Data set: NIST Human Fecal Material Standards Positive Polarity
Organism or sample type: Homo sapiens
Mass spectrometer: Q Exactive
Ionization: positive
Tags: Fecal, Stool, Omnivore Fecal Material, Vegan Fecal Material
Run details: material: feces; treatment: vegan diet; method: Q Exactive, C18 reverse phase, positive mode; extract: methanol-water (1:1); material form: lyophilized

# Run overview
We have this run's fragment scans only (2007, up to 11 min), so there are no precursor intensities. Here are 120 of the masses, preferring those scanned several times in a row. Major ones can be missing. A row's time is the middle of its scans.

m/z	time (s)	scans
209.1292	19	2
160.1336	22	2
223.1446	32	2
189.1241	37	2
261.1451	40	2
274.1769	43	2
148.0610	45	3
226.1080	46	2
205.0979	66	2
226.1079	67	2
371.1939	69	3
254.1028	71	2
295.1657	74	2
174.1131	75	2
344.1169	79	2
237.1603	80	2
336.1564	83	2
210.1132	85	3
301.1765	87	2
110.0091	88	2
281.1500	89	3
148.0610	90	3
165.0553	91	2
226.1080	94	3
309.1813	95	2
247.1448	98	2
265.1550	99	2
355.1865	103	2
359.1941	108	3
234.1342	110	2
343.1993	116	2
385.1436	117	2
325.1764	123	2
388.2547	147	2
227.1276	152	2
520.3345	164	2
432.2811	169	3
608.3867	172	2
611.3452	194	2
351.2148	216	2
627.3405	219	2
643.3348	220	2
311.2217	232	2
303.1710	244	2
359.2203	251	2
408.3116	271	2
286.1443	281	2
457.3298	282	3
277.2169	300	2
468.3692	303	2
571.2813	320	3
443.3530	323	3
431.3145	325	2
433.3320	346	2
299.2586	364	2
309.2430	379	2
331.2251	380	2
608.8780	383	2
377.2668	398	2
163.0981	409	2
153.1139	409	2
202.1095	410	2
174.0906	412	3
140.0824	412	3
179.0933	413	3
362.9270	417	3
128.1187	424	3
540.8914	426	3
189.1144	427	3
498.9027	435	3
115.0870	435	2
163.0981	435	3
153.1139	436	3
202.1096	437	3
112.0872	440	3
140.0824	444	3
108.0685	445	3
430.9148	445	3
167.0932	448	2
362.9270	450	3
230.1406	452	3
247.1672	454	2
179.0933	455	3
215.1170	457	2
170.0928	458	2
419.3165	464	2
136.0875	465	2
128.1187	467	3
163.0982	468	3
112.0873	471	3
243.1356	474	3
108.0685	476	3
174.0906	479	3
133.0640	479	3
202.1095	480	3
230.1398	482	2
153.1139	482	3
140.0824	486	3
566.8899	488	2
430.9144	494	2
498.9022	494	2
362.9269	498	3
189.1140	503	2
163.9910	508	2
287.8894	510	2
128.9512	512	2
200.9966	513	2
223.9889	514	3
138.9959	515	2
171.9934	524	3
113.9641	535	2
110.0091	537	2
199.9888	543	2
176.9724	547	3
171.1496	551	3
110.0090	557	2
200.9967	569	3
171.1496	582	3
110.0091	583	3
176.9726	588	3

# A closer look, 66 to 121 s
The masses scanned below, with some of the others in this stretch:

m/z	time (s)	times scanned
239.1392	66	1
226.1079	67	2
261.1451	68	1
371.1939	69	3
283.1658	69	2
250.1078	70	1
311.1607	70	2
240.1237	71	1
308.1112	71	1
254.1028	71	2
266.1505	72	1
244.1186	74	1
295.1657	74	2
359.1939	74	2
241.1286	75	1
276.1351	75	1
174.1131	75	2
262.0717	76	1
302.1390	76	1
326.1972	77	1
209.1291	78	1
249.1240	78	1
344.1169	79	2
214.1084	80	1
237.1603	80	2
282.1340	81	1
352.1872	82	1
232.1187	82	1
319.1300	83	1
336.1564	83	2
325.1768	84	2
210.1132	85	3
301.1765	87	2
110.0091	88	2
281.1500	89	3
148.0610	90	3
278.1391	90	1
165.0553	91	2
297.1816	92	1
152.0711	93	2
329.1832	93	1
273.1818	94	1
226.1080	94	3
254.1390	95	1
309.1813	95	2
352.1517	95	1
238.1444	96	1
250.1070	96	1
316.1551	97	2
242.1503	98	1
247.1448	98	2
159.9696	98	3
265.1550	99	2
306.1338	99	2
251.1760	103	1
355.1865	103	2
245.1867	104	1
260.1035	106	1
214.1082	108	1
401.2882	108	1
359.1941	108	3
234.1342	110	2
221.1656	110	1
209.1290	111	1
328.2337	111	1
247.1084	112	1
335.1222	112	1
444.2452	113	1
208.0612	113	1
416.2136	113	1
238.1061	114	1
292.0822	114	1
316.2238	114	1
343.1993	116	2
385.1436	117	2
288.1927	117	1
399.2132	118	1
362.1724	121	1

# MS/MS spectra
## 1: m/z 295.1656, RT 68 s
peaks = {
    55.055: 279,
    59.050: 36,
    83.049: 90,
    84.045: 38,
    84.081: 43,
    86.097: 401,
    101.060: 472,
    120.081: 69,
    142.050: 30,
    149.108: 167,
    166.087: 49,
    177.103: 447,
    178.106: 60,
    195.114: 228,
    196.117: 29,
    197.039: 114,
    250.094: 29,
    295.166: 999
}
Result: Ion C15H23N2O4+, likely [M+H]+ of C15H22N2O4; structure open. Likely class: Carboxylic acids and derivatives. A better scan would help confirm this.
Peak formulas, by exact mass:
55.055 C4H7+
59.050 C3H7O+
83.049 C5H7O+
84.045 C4H6NO+
84.081 C5H10N+
86.097 C5H12N+
101.060 C5H9O2+ loss of C10H14N2O2
120.081 C8H10N+ loss of C7H13NO4
142.050 C6H8NO3+ loss of C9H15NO
149.108 C9H13N2+ loss of C6H10O4
166.087 C9H12NO2+ loss of C6H11NO2
177.103 C10H13N2O+ loss of C5H10O3
195.114 C10H15N2O2+ loss of C5H8O2
295.166 precursor
Candidates for C15H22N2O4 [M+H]+, with the chance of each:
0.15 H-Leu-Tyr-OH, CC(C)CC(N)C(=O)NC(Cc1ccc(O)cc1)C(=O)O
0.09 Ile-Tyr, CCC(C)C(N)C(=O)NC(Cc1ccc(O)cc1)C(=O)O
0.76 not listed

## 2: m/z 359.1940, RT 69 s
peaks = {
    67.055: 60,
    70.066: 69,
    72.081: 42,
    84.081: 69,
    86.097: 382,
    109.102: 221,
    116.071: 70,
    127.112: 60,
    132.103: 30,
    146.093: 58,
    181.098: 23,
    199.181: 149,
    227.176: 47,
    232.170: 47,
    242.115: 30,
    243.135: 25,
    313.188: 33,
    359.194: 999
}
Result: Ion formula probably C15H27N4O6+. A better scan would help confirm this.
Peak formulas, by exact mass:
67.055 C5H7+
70.066 C4H8N+
72.081 C4H10N+
84.081 C5H10N+
86.097 C5H12N+
109.102 C8H13+
116.071 C5H10NO2+
127.112 C8H15O+
132.103 C6H14NO2+
146.093 C5H12N3O2+
181.098 C9H13N2O2+ loss of C6H14N2O4
199.181 C11H23N2O+ loss of C4H4N2O5
227.176 C12H23N2O2+ loss of C3H4N2O4
232.170 C13H20N4+•
242.115 C10H16N3O4+ loss of C5H11NO2
243.135 C11H19N2O4+ loss of C4H8N2O2
313.188 C14H25N4O4+ loss of CH2O2
359.194 precursor

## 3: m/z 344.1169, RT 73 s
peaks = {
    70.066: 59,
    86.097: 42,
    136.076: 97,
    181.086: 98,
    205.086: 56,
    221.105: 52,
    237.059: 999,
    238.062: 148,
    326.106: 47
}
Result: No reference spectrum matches. Candidate ion formulas, none certain: C15H22NO6S+ 0.62. Top candidate: [M+H]+ of C15H21NO6S. Under C15H22NO6S+: peaks explained: 326.106 C15H20NO5S+, 237.059 C12H13O3S+, 205.086 C12H13O3+, 181.086 C10H13O3+, 136.076 C8H10NO+, 86.097 C5H12N+, 70.066 C4H8N+.

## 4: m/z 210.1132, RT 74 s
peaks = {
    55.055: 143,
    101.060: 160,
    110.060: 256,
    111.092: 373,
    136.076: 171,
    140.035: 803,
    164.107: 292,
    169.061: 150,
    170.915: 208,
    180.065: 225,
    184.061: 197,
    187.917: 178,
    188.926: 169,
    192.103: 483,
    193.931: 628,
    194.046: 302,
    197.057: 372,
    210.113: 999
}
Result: Ion formula probably C11H16NO3+.
Peak formulas, by exact mass:
55.055 C4H7+ loss of C7H9NO3
101.060 C5H9O2+ loss of C6H7NO
110.060 C6H8NO+ loss of C5H8O2
136.076 C8H10NO+ loss of C3H6O2
140.035 C6H6NO3+ loss of C5H10
164.107 C10H14NO+ loss of CH2O2
192.103 C11H14NO2+ loss of H2O
210.113 precursor
Candidates for C11H15NO3 [M+H]+, with the chance of each:
0.12 CC(C)CCOC(=O)c1cccnc1O (in silico)
0.04 CCC(C)COC(=O)c1cccnc1O (in silico)
0.84 not listed

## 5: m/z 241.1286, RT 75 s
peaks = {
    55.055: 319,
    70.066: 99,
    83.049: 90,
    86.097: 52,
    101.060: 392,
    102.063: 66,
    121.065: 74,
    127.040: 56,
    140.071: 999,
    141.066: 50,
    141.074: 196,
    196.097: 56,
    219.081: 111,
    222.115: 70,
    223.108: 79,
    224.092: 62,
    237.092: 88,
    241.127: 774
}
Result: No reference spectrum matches. No formula scored well. Small ions: 141.066 C6H9N2O2+, 140.071 C7H10NO2+, 86.097 C5H12N+, 70.066 C4H8N+.

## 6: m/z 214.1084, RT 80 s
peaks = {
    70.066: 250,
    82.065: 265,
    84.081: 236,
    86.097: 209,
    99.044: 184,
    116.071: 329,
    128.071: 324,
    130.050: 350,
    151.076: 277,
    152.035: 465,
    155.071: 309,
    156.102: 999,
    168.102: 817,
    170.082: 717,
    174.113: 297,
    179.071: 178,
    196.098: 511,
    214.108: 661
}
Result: The ion is C10H16NO4+.
Peak formulas, by exact mass:
70.066 C4H8N+ loss of C6H8O4
82.065 C5H8N+ loss of C5H8O4
84.081 C5H10N+ loss of C5H6O4
86.097 C5H12N+ loss of C5H4O4
99.044 C5H7O2+ loss of C5H9NO2
116.071 C5H10NO2+ loss of C5H6O2
128.071 C6H10NO2+ loss of C4H6O2
130.050 C5H8NO3+ loss of C5H8O
151.076 C9H11O2+ loss of CH5NO2
152.035 C7H6NO3+
155.071 C8H11O3+ loss of C2H5NO
156.102 C8H14NO2+ loss of C2H2O2
168.102 C9H14NO2+ loss of CH2O2
170.082 C8H12NO3+ loss of C2H4O
179.071 C10H11O3+ loss of H2O + NH3
196.098 C10H14NO3+ loss of H2O
214.108 precursor

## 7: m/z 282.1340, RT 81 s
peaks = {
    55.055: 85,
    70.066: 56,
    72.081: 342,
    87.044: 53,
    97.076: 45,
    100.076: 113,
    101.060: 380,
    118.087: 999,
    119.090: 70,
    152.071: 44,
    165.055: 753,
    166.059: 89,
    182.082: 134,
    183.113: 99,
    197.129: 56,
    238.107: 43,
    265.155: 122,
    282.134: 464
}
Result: Ion formula probably C14H20NO5+.
Peak formulas, by exact mass:
55.055 C4H7+
70.066 C4H8N+
72.081 C4H10N+
87.044 C4H7O2+ loss of C10H13NO3
100.076 C5H10NO+ loss of C9H10O4
101.060 C5H9O2+ loss of C9H11NO3
118.087 C5H12NO2+ loss of C9H8O3
152.071 C8H10NO2+ loss of C6H10O3
165.055 C9H9O3+ loss of C5H11NO2
182.082 C9H12NO3+ loss of C5H8O2
282.134 precursor

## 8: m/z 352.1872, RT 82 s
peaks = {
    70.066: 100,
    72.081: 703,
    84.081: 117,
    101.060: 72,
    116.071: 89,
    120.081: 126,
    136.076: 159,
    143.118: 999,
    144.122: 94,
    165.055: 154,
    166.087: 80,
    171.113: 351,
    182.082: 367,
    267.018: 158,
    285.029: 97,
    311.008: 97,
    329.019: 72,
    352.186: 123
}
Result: Ion C17H26N3O5+, likely [M+H]+ of C17H25N3O5; structure open. Likely class: Polypeptides.
Peak formulas, by exact mass:
70.066 C4H8N+
72.081 C4H10N+
84.081 C5H10N+
101.060 C5H9O2+
116.071 C5H10NO2+
120.081 C8H10N+
136.076 C8H10NO+
143.118 C7H15N2O+
165.055 C9H9O3+ loss of C8H17N3O2
166.087 C9H12NO2+ loss of C8H14N2O3
171.113 C8H15N2O2+ loss of C9H11NO3
182.082 C9H12NO3+ loss of C8H14N2O2
352.186 precursor
Candidates for C17H25N3O5 [M+H]+, with the chance of each:
0.51 Ala-Val-Tyr, CC(N)C(=O)NC(C(=O)NC(Cc1ccc(O)cc1)C(=O)O)C(C)C
0.10 Val-Ala-Tyr, CC(NC(=O)C(N)C(C)C)C(=O)NC(Cc1ccc(O)cc1)C(=O)O
0.08 Gly-Leu-Tyr, CC(C)CC(NC(=O)CN)C(=O)NC(Cc1ccc(O)cc1)C(=O)O
0.31 not listed

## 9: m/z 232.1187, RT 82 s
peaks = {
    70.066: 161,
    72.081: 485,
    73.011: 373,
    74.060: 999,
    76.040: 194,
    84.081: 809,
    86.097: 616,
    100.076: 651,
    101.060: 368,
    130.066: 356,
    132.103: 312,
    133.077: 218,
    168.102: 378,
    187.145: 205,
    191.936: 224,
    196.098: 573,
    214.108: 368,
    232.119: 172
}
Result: Ion formula probably C10H18NO5+.
Peak formulas, by exact mass:
70.066 C4H8N+ loss of C6H10O5
72.081 C4H10N+ loss of C6H8O5
74.060 C3H8NO+ loss of C7H10O4
76.040 C2H6NO2+ loss of C8H12O3
84.081 C5H10N+ loss of C5H8O5
86.097 C5H12N+ loss of C5H6O5
100.076 C5H10NO+ loss of C5H8O4
101.060 C5H9O2+ loss of C5H9NO3
130.066 C9H8N+
132.103 C6H14NO2+ loss of C4H4O3
168.102 C9H14NO2+ loss of CH2O2 + H2O
196.098 C10H14NO3+ loss of 2 H2O
214.108 C10H16NO4+ loss of H2O
232.119 precursor

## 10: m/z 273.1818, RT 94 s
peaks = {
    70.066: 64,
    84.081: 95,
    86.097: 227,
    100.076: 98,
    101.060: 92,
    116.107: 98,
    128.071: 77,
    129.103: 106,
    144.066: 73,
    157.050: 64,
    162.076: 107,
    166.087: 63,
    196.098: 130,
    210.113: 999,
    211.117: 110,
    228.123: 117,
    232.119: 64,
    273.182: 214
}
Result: Ion formula probably C13H25N2O4+.
Peak formulas, by exact mass:
70.066 C4H8N+
84.081 C5H10N+ loss of C8H15NO4
86.097 C5H12N+ loss of C8H13NO4
100.076 C5H10NO+ loss of C8H15NO3
101.060 C5H9O2+ loss of C8H16N2O2
116.107 C6H14NO+ loss of C7H11NO3
128.071 C6H10NO2+ loss of C7H15NO2
129.103 C6H13N2O+ loss of C7H12O3
144.066 C6H10NO3+ loss of C7H15NO
157.050 C7H9O4+ loss of C6H16N2
162.076 C6H12NO4+ loss of C7H13N
196.098 C10H14NO3+
210.113 C11H16NO3+
228.123 C11H18NO4+ loss of C2H7N
273.182 precursor

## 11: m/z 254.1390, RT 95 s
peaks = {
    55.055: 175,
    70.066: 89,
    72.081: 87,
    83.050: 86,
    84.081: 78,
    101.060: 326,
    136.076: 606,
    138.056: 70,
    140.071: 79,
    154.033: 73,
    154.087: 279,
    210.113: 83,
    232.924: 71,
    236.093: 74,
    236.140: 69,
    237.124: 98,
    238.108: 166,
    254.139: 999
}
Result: The ion is C13H20NO4+.
Peak formulas, by exact mass:
55.055 C4H7+ loss of C9H13NO4
70.066 C4H8N+ loss of C9H12O4
72.081 C4H10N+ loss of C9H10O4
83.050 C5H7O+ loss of C8H13NO3
84.081 C5H10N+ loss of C8H10O4
101.060 C5H9O2+ loss of C8H11NO2
136.076 C8H10NO+ loss of C5H10O3
138.056 C7H8NO2+ loss of C6H12O2
140.071 C7H10NO2+ loss of C6H10O2
154.087 C8H12NO2+ loss of C5H8O2
210.113 C11H16NO3+ loss of C2H4O
238.108 C12H16NO4+ loss of CH4
254.139 precursor

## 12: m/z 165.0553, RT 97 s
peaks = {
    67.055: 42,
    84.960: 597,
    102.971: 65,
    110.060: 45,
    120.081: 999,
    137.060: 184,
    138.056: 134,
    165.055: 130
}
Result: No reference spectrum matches. No formula scored well. Precursor loses CO to 137.060. Small ions: 137.060 C8H9O2+.

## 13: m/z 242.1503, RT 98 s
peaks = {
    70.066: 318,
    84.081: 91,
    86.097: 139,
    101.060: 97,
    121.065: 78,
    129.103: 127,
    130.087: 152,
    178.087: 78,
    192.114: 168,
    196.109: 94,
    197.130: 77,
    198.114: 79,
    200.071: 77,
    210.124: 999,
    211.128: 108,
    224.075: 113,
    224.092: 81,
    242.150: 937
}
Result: Ion C11H20N3O3+, likely [M+H]+ of C11H19N3O3; structure open.
Peak formulas, by exact mass:
70.066 C4H8N+ loss of C7H12N2O3
84.081 C5H10N+ loss of C6H10N2O3
86.097 C5H12N+ loss of C6H8N2O3
101.060 C5H9O2+ loss of C6H11N3O
121.065 C8H9O+ loss of C3H11N3O2
129.103 C6H13N2O+ loss of C5H7NO2
130.087 C6H12NO2+ loss of C5H8N2O
178.087 C10H12NO2+
192.114 C10H14N3O+
196.109 C9H14N3O2+ loss of C2H6O
197.130 C10H17N2O2+ loss of CH3NO
198.114 C10H16NO3+ loss of CH4N2
210.124 C10H16N3O2+ loss of CH4O
242.150 precursor

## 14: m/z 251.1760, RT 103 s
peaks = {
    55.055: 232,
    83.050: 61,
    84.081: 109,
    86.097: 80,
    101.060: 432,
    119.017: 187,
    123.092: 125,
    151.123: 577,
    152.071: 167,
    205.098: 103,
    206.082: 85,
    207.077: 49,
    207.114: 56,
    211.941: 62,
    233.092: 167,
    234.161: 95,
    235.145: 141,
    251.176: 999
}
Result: The ion is C14H23N2O2+.
Peak formulas, by exact mass:
55.055 C4H7+ loss of C10H16N2O2
83.050 C5H7O+ loss of C9H16N2O
84.081 C5H10N+ loss of C9H13NO2
86.097 C5H12N+ loss of C9H11NO2
101.060 C5H9O2+ loss of C9H14N2
123.092 C7H11N2+ loss of C7H12O2
151.123 C9H15N2+ loss of C5H8O2
152.071 C8H10NO2+ loss of C6H13N
207.114 C11H15N2O2+ loss of C3H8
235.145 C13H19N2O2+ loss of CH4
251.176 precursor

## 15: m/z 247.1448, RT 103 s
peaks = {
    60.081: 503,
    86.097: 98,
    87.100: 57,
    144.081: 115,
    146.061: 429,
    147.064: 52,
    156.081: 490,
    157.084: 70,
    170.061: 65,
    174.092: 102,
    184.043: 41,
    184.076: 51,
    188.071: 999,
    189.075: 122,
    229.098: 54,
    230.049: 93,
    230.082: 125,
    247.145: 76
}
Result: The ion is C14H19N2O2+.
Peak formulas, by exact mass:
60.081 C3H10N+ loss of C11H9NO2
86.097 C5H12N+ loss of C9H7NO2
144.081 C10H10N+ loss of C4H9NO2
146.061 C9H8NO+ loss of C5H11NO
156.081 C11H10N+ loss of C3H9NO2
170.061 C11H8NO+
174.092 C11H12NO+ loss of C3H7NO
184.076 C12H10NO+
188.071 C11H10NO2+ loss of C3H9N
247.145 precursor

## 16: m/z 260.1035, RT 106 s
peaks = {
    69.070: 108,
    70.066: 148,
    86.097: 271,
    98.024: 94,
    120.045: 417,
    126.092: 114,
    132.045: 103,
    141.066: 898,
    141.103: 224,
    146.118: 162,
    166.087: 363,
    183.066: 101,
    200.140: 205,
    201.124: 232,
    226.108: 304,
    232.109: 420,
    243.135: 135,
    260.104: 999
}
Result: The ion is C13H14N3O3+. Another ion of the same compound would help confirm this.
Peak formulas, by exact mass:
69.070 C5H9+ loss of C8H5N3O3
70.066 C4H8N+ loss of C9H6N2O3
98.024 C4H4NO2+ loss of C9H10N2O
120.045 C7H6NO+ loss of C6H8N2O2
132.045 C8H6NO+ loss of C5H8N2O2
141.066 C6H9N2O2+ loss of C7H5NO
166.087 C9H12NO2+ loss of C4H2N2O
232.109 C12H14N3O2+ loss of CO
260.104 precursor

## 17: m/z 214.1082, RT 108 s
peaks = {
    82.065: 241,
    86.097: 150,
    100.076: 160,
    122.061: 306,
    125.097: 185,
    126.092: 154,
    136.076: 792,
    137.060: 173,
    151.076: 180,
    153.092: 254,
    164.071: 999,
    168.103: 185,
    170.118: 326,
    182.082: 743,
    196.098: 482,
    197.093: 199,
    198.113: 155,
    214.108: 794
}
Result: Ion C10H16NO4+, likely [M+H]+ of C10H15NO4; structure open.
Peak formulas, by exact mass:
82.065 C5H8N+ loss of C5H8O4
86.097 C5H12N+ loss of C5H4O4
100.076 C5H10NO+ loss of C5H6O3
122.061 C7H8NO+ loss of C3H8O3
125.097 C8H13O+ loss of C2H3NO3
126.092 C7H12NO+ loss of C3H4O3
136.076 C8H10NO+ loss of C2H6O3
137.060 C8H9O2+ loss of C2H7NO2
151.076 C9H11O2+ loss of CH5NO2
153.092 C9H13O2+ loss of CH3NO2
164.071 C9H10NO2+
168.103 C9H14NO2+ loss of CH2O2
170.118 C9H16NO2+ loss of CO2
182.082 C9H12NO3+ loss of CH4O
196.098 C10H14NO3+ loss of H2O
214.108 precursor

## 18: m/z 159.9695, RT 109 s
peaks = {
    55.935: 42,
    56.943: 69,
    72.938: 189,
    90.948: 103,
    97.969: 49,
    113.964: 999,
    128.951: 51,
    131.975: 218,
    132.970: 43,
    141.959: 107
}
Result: Reads as inorganic or metal-containing ion.

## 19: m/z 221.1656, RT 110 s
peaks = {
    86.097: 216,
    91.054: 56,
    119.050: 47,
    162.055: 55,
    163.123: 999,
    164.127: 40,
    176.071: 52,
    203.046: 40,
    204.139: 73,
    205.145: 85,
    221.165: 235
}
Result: Ion C13H21N2O+, likely [M+H]+ of C13H20N2O; structure open.
Peak formulas, by exact mass:
86.097 C5H12N+ loss of C8H9NO
91.054 C7H7+ loss of C6H14N2O
119.050 C8H7O+ loss of C5H14N2
163.123 C10H15N2+ loss of C3H6O
204.139 C13H18NO+ loss of NH3
221.165 precursor
Candidates for C13H20N2O [M+H]+, with the chance of each:
0.20 N-(5-aminopentyl)-2-phenylacetamide, NCCCCCNC(=O)Cc1ccccc1 (in silico)
0.80 not listed

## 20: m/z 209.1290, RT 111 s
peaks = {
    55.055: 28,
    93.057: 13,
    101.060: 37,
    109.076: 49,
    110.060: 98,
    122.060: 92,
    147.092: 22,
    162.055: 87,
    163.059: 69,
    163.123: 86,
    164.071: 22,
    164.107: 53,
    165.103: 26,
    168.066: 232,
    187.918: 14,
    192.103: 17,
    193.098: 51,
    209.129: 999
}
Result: Ion formula probably C11H17N2O2+.
Peak formulas, by exact mass:
55.055 C4H7+ loss of C7H10N2O2
101.060 C5H9O2+ loss of C6H8N2
109.076 C6H9N2+ loss of C5H8O2
110.060 C6H8NO+ loss of C5H9NO
122.060 C7H8NO+ loss of C4H9NO
147.092 C9H11N2+ loss of C2H6O2
163.123 C10H15N2+ loss of CH2O2
164.071 C9H10NO2+ loss of C2H7N
164.107 C10H14NO+ loss of CH3NO
165.103 C9H13N2O+ loss of C2H4O
192.103 C11H14NO2+ loss of NH3
193.098 C10H13N2O2+ loss of CH4
209.129 precursor

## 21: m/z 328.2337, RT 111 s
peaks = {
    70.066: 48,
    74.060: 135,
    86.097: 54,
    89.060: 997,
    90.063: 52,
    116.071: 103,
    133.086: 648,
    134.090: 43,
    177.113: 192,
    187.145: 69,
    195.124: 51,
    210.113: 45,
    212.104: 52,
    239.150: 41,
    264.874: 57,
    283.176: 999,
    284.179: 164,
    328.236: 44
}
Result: [M+NH4]+ of C14H30O7; best candidate, uncertain: CCOCCOCCOCCOCCOCCOCCO. Likely class: Organooxygen compounds.
Peak formulas, by exact mass:
89.060 C4H9O2+
133.086 C6H13O3+
177.113 C8H17O4+
195.124 C8H19O5+ loss of C6H15NO2
239.150 C10H23O6+ loss of C4H11NO
283.176 C12H27O7+ loss of C2H7N
328.236 precursor
Candidates for C14H30O7 [M+NH4]+, with the chance of each:
0.59 CCOCCOCCOCCOCCOCCOCCO
0.41 not listed

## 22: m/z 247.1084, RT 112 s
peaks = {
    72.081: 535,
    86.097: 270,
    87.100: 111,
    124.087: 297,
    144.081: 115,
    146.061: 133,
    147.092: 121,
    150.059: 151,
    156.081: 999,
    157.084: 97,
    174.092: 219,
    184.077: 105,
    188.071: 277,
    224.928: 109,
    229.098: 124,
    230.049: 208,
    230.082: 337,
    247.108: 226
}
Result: Ion C13H15N2O3+, likely [M+H]+ of C13H14N2O3; structure open.
Peak formulas, by exact mass:
72.081 C4H10N+ loss of C9H5NO3
144.081 C10H10N+ loss of C3H5NO3
146.061 C9H8NO+ loss of C4H7NO2
147.092 C9H11N2+ loss of C4H4O3
156.081 C11H10N+ loss of C2H5NO3
174.092 C11H12NO+ loss of C2H3NO2
184.077 C12H10NO+ loss of CH5NO2
188.071 C11H10NO2+ loss of C2H5NO
229.098 C13H13N2O2+ loss of H2O
230.082 C13H12NO3+ loss of NH3
247.108 precursor
Candidates for C13H14N2O3 [M+H]+, with the chance of each:
0.27 O=C(O)C1Cc2c([nH]c3ccccc23)C(CO)N1
0.04 N-Acetyltryptophan, CC(=O)NC(Cc1c[nH]c2ccccc12)C(=O)O
0.69 not listed

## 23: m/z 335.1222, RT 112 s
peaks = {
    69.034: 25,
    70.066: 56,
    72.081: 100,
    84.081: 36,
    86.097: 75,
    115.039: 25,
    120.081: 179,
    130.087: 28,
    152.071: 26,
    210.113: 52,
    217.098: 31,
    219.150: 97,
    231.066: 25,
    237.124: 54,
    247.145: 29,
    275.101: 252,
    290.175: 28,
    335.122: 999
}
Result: Ion formula probably C14H20N2NaO6+. Another ion of the same compound would help confirm this.
Peak formulas, by exact mass:
69.034 C4H5O+
70.066 C4H8N+
72.081 C4H10N+
84.081 C5H10N+
86.097 C5H12N+
115.039 C5H7O3+
120.081 C8H10N+
130.087 C6H12NO2+
152.071 C8H10NO2+ loss of C6H10NNaO4
210.113 C11H16NO3+ loss of C3H4NNaO3
217.098 C12H13N2O2+
231.066 C13H11O4+
237.124 C12H17N2O3+ loss of C2H3NaO3
275.101 C12H16N2NaO4+ loss of C2H4O2
335.122 precursor

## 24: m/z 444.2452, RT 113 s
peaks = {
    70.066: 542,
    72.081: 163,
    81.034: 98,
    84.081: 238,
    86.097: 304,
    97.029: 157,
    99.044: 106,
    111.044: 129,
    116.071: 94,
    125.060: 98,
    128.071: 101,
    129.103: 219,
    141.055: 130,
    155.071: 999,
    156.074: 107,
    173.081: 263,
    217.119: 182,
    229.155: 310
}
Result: Ion formula probably C18H38NO11+.
Peak formulas, by exact mass:
81.034 C5H5O+
97.029 C5H5O2+
99.044 C5H7O2+
111.044 C6H7O2+
125.060 C7H9O2+
141.055 C7H9O3+
155.071 C8H11O3+
173.081 C8H13O4+

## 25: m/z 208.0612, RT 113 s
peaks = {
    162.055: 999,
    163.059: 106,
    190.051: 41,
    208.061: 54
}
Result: Ion C10H10NO4+, likely [M+H]+ of C10H9NO4; structure open.
Peak formulas, by exact mass:
162.055 C9H8NO2+ loss of CH2O2
190.051 C10H8NO3+ loss of H2O
208.061 precursor

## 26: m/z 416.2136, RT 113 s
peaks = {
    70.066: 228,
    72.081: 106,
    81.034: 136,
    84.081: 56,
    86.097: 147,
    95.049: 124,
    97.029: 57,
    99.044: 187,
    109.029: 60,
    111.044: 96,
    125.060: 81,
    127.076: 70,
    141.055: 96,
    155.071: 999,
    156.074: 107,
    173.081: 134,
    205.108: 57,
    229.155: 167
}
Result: The ion is C16H34NO11+. Likely class: Organooxygen compounds.
Peak formulas, by exact mass:
81.034 C5H5O+
95.049 C6H7O+
97.029 C5H5O2+
99.044 C5H7O2+
109.029 C6H5O2+
111.044 C6H7O2+
125.060 C7H9O2+
127.076 C7H11O2+
141.055 C7H9O3+
155.071 C8H11O3+
173.081 C8H13O4+
205.108 C9H17O5+

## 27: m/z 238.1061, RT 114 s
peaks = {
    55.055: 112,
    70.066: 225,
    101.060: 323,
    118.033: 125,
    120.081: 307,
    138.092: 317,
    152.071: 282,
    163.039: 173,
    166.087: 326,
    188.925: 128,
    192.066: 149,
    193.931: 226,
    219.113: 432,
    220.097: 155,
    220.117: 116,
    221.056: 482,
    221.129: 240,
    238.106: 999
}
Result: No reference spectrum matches. No formula scored well. Precursor loses H2O to 220.097. Small ions: 166.087 C9H12NO2+, 152.071 C8H10NO2+, 138.092 C8H12NO+, 120.081 C8H10N+, 101.060 C5H9O2+, 70.066 C4H8N+, 55.055 C4H7+. Commonly read as 120.081 (phenylalanine immonium), 70.066 (proline immonium), though other structures fit.

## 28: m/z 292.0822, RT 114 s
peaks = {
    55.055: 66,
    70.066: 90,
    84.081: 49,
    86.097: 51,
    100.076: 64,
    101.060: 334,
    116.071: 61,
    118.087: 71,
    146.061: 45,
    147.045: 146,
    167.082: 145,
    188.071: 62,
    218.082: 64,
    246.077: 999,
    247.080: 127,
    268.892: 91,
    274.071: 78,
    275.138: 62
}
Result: Ion C14H14NO6+, likely [M+H]+ of C14H13NO6; structure open.
Peak formulas, by exact mass:
55.055 C4H7+
70.066 C4H8N+
101.060 C5H9O2+ loss of C9H5NO4
146.061 C9H8NO+ loss of C5H6O5
147.045 C9H7O2+ loss of C5H7NO4
188.071 C11H10NO2+ loss of C3H4O4
218.082 C12H12NO3+ loss of C2H2O3
246.077 C13H12NO4+ loss of CH2O2
274.071 C14H12NO5+ loss of H2O

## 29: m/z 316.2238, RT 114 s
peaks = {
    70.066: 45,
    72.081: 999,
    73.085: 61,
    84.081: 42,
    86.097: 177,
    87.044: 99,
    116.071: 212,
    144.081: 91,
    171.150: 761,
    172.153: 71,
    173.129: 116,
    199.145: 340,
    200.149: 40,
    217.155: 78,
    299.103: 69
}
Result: Likely CC(C)C(N)C(=O)NC(C(=O)NC(C(=O)O)C(C)C)C(C)C or a close isomer (C15H29N3O4, [M+H]+). Likely class: Polypeptides.
Peak formulas, by exact mass:
70.066 C4H8N+
72.081 C4H10N+
84.081 C5H10N+
86.097 C5H12N+
87.044 C4H7O2+
116.071 C5H10NO2+
144.081 C10H10N+
171.150 C9H19N2O+ loss of C6H11NO3
173.129 C8H17N2O2+ loss of C7H13NO2
199.145 C10H19N2O2+ loss of C5H11NO2
217.155 C10H21N2O3+ loss of C5H9NO

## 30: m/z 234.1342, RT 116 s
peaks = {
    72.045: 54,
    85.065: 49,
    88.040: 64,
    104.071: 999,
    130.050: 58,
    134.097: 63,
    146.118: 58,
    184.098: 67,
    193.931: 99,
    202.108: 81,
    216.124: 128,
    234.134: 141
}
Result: [M+H]+ of C10H19NO5; best candidate, uncertain: Methyl pantothenate, COC(=O)CCNC(=O)C(O)C(C)(C)CO.
Peak formulas, by exact mass:
72.045 C3H6NO+ loss of C7H14O4
85.065 C5H9O+ loss of C5H11NO4
88.040 C3H6NO2+ loss of C7H14O3
104.071 C4H10NO2+ loss of C6H10O3
130.050 C5H8NO3+ loss of C5H12O2
134.097 C9H12N+
146.118 C7H16NO2+ loss of C3H4O3
184.098 C9H14NO3+
202.108 C9H16NO4+ loss of CH4O
216.124 C10H18NO4+ loss of H2O
234.134 precursor
Candidates for C10H19NO5 [M+H]+, with the chance of each:
0.63 Methyl pantothenate, COC(=O)CCNC(=O)C(O)C(C)(C)CO
0.37 not listed

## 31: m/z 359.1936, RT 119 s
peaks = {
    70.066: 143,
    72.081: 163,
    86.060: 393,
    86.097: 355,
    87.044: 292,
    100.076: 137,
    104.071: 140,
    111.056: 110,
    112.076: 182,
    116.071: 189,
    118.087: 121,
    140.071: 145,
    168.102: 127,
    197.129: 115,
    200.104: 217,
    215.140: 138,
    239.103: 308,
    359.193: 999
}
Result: Ion C15H27N4O6+, likely [M+H]+ of C15H26N4O6; structure open. A better scan would help confirm this.
Peak formulas, by exact mass:
70.066 C4H8N+
72.081 C4H10N+
86.060 C4H8NO+
86.097 C5H12N+
87.044 C4H7O2+
100.076 C5H10NO+
104.071 C4H10NO2+
111.056 C5H7N2O+
112.076 C6H10NO+
116.071 C5H10NO2+
118.087 C5H12NO2+
140.071 C7H10NO2+
168.102 C9H14NO2+ loss of C6H13N3O4
197.129 C10H17N2O2+ loss of C5H10N2O4
200.104 C8H14N3O3+ loss of C7H13NO3
215.140 C10H19N2O3+ loss of C5H8N2O3
239.103 C11H15N2O4+ loss of C4H12N2O2
359.193 precursor

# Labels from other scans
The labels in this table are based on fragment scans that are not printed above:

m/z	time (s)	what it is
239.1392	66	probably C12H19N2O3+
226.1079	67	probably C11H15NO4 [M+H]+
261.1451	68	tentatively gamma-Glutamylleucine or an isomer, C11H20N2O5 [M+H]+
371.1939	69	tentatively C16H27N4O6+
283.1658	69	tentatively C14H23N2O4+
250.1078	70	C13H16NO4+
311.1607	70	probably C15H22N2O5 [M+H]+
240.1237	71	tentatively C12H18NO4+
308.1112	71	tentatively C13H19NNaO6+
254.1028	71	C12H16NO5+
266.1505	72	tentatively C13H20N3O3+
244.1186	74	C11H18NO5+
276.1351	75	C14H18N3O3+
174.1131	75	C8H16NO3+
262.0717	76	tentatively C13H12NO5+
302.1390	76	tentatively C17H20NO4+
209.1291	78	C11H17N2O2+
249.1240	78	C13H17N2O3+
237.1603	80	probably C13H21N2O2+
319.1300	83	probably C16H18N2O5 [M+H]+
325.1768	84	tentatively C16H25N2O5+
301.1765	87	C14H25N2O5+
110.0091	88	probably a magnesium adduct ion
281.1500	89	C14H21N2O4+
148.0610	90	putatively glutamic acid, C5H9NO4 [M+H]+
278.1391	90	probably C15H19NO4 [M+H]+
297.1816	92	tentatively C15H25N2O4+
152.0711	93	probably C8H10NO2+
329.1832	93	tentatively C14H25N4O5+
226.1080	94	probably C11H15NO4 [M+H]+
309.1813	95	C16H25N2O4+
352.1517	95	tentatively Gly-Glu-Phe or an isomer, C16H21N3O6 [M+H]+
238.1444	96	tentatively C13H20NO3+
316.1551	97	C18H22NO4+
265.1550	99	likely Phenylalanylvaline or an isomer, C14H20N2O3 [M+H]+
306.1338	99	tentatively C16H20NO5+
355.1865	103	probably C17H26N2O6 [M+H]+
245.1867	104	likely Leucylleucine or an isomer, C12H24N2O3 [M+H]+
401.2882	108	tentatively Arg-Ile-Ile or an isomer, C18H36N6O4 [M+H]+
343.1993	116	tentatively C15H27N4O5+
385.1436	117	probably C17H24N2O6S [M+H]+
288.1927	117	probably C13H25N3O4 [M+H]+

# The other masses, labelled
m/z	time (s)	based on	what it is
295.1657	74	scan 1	probably C15H22N2O4 [M+H]+
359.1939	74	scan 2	tentatively C15H27N4O6+
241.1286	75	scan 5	unknown
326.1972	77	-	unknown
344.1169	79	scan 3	unknown
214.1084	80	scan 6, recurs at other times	C10H16NO4+ (perhaps background, or a peak's tail)
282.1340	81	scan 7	tentatively C14H20NO5+
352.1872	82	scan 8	probably C17H25N3O5 [M+H]+
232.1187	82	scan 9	tentatively C10H18NO5+
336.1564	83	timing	probably [M+NH4]+ of the molecule that gives 319.1300 (C16H18N2O5)
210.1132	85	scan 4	tentatively C11H16NO3+
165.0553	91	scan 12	unknown
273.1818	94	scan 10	tentatively C13H25N2O4+
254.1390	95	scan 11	C13H20NO4+
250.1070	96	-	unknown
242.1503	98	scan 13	probably C11H19N3O3 [M+H]+
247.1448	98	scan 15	C14H19N2O2+
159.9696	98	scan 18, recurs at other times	probably an inorganic or metal-containing ion (perhaps background, or a peak's tail)
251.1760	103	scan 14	C14H23N2O2+
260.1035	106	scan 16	probably C13H14N3O3+
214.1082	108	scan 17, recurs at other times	probably C10H15NO4 [M+H]+ (perhaps background, or a peak's tail)
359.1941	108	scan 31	probably C15H26N4O6 [M+H]+
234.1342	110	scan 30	tentatively Methyl pantothenate, C10H19NO5 [M+H]+
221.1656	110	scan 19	probably C13H20N2O [M+H]+
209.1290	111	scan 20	tentatively C11H17N2O2+
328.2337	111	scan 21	tentatively CCOCCOCCOCCOCCOCCOCCO, C14H30O7 [M+NH4]+, usually a lab contaminant
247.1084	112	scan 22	probably C13H14N2O3 [M+H]+
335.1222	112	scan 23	tentatively C14H20N2NaO6+
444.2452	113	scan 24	tentatively C18H38NO11+
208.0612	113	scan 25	probably C10H9NO4 [M+H]+
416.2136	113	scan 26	C16H34NO11+
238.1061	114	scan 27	unknown
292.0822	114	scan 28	probably C14H13NO6 [M+H]+
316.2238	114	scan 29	likely CC(C)C(N)C(=O)NC(C(=O)NC(C(=O)O)C(C)C)C(C)C or an isomer, C15H29N3O4 [M+H]+
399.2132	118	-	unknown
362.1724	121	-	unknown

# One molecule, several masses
- At 83 s, 2 masses probably come from one molecule, C16H18N2O5: 319.1300 [M+H]+ and 336.1564 [M+NH4]+.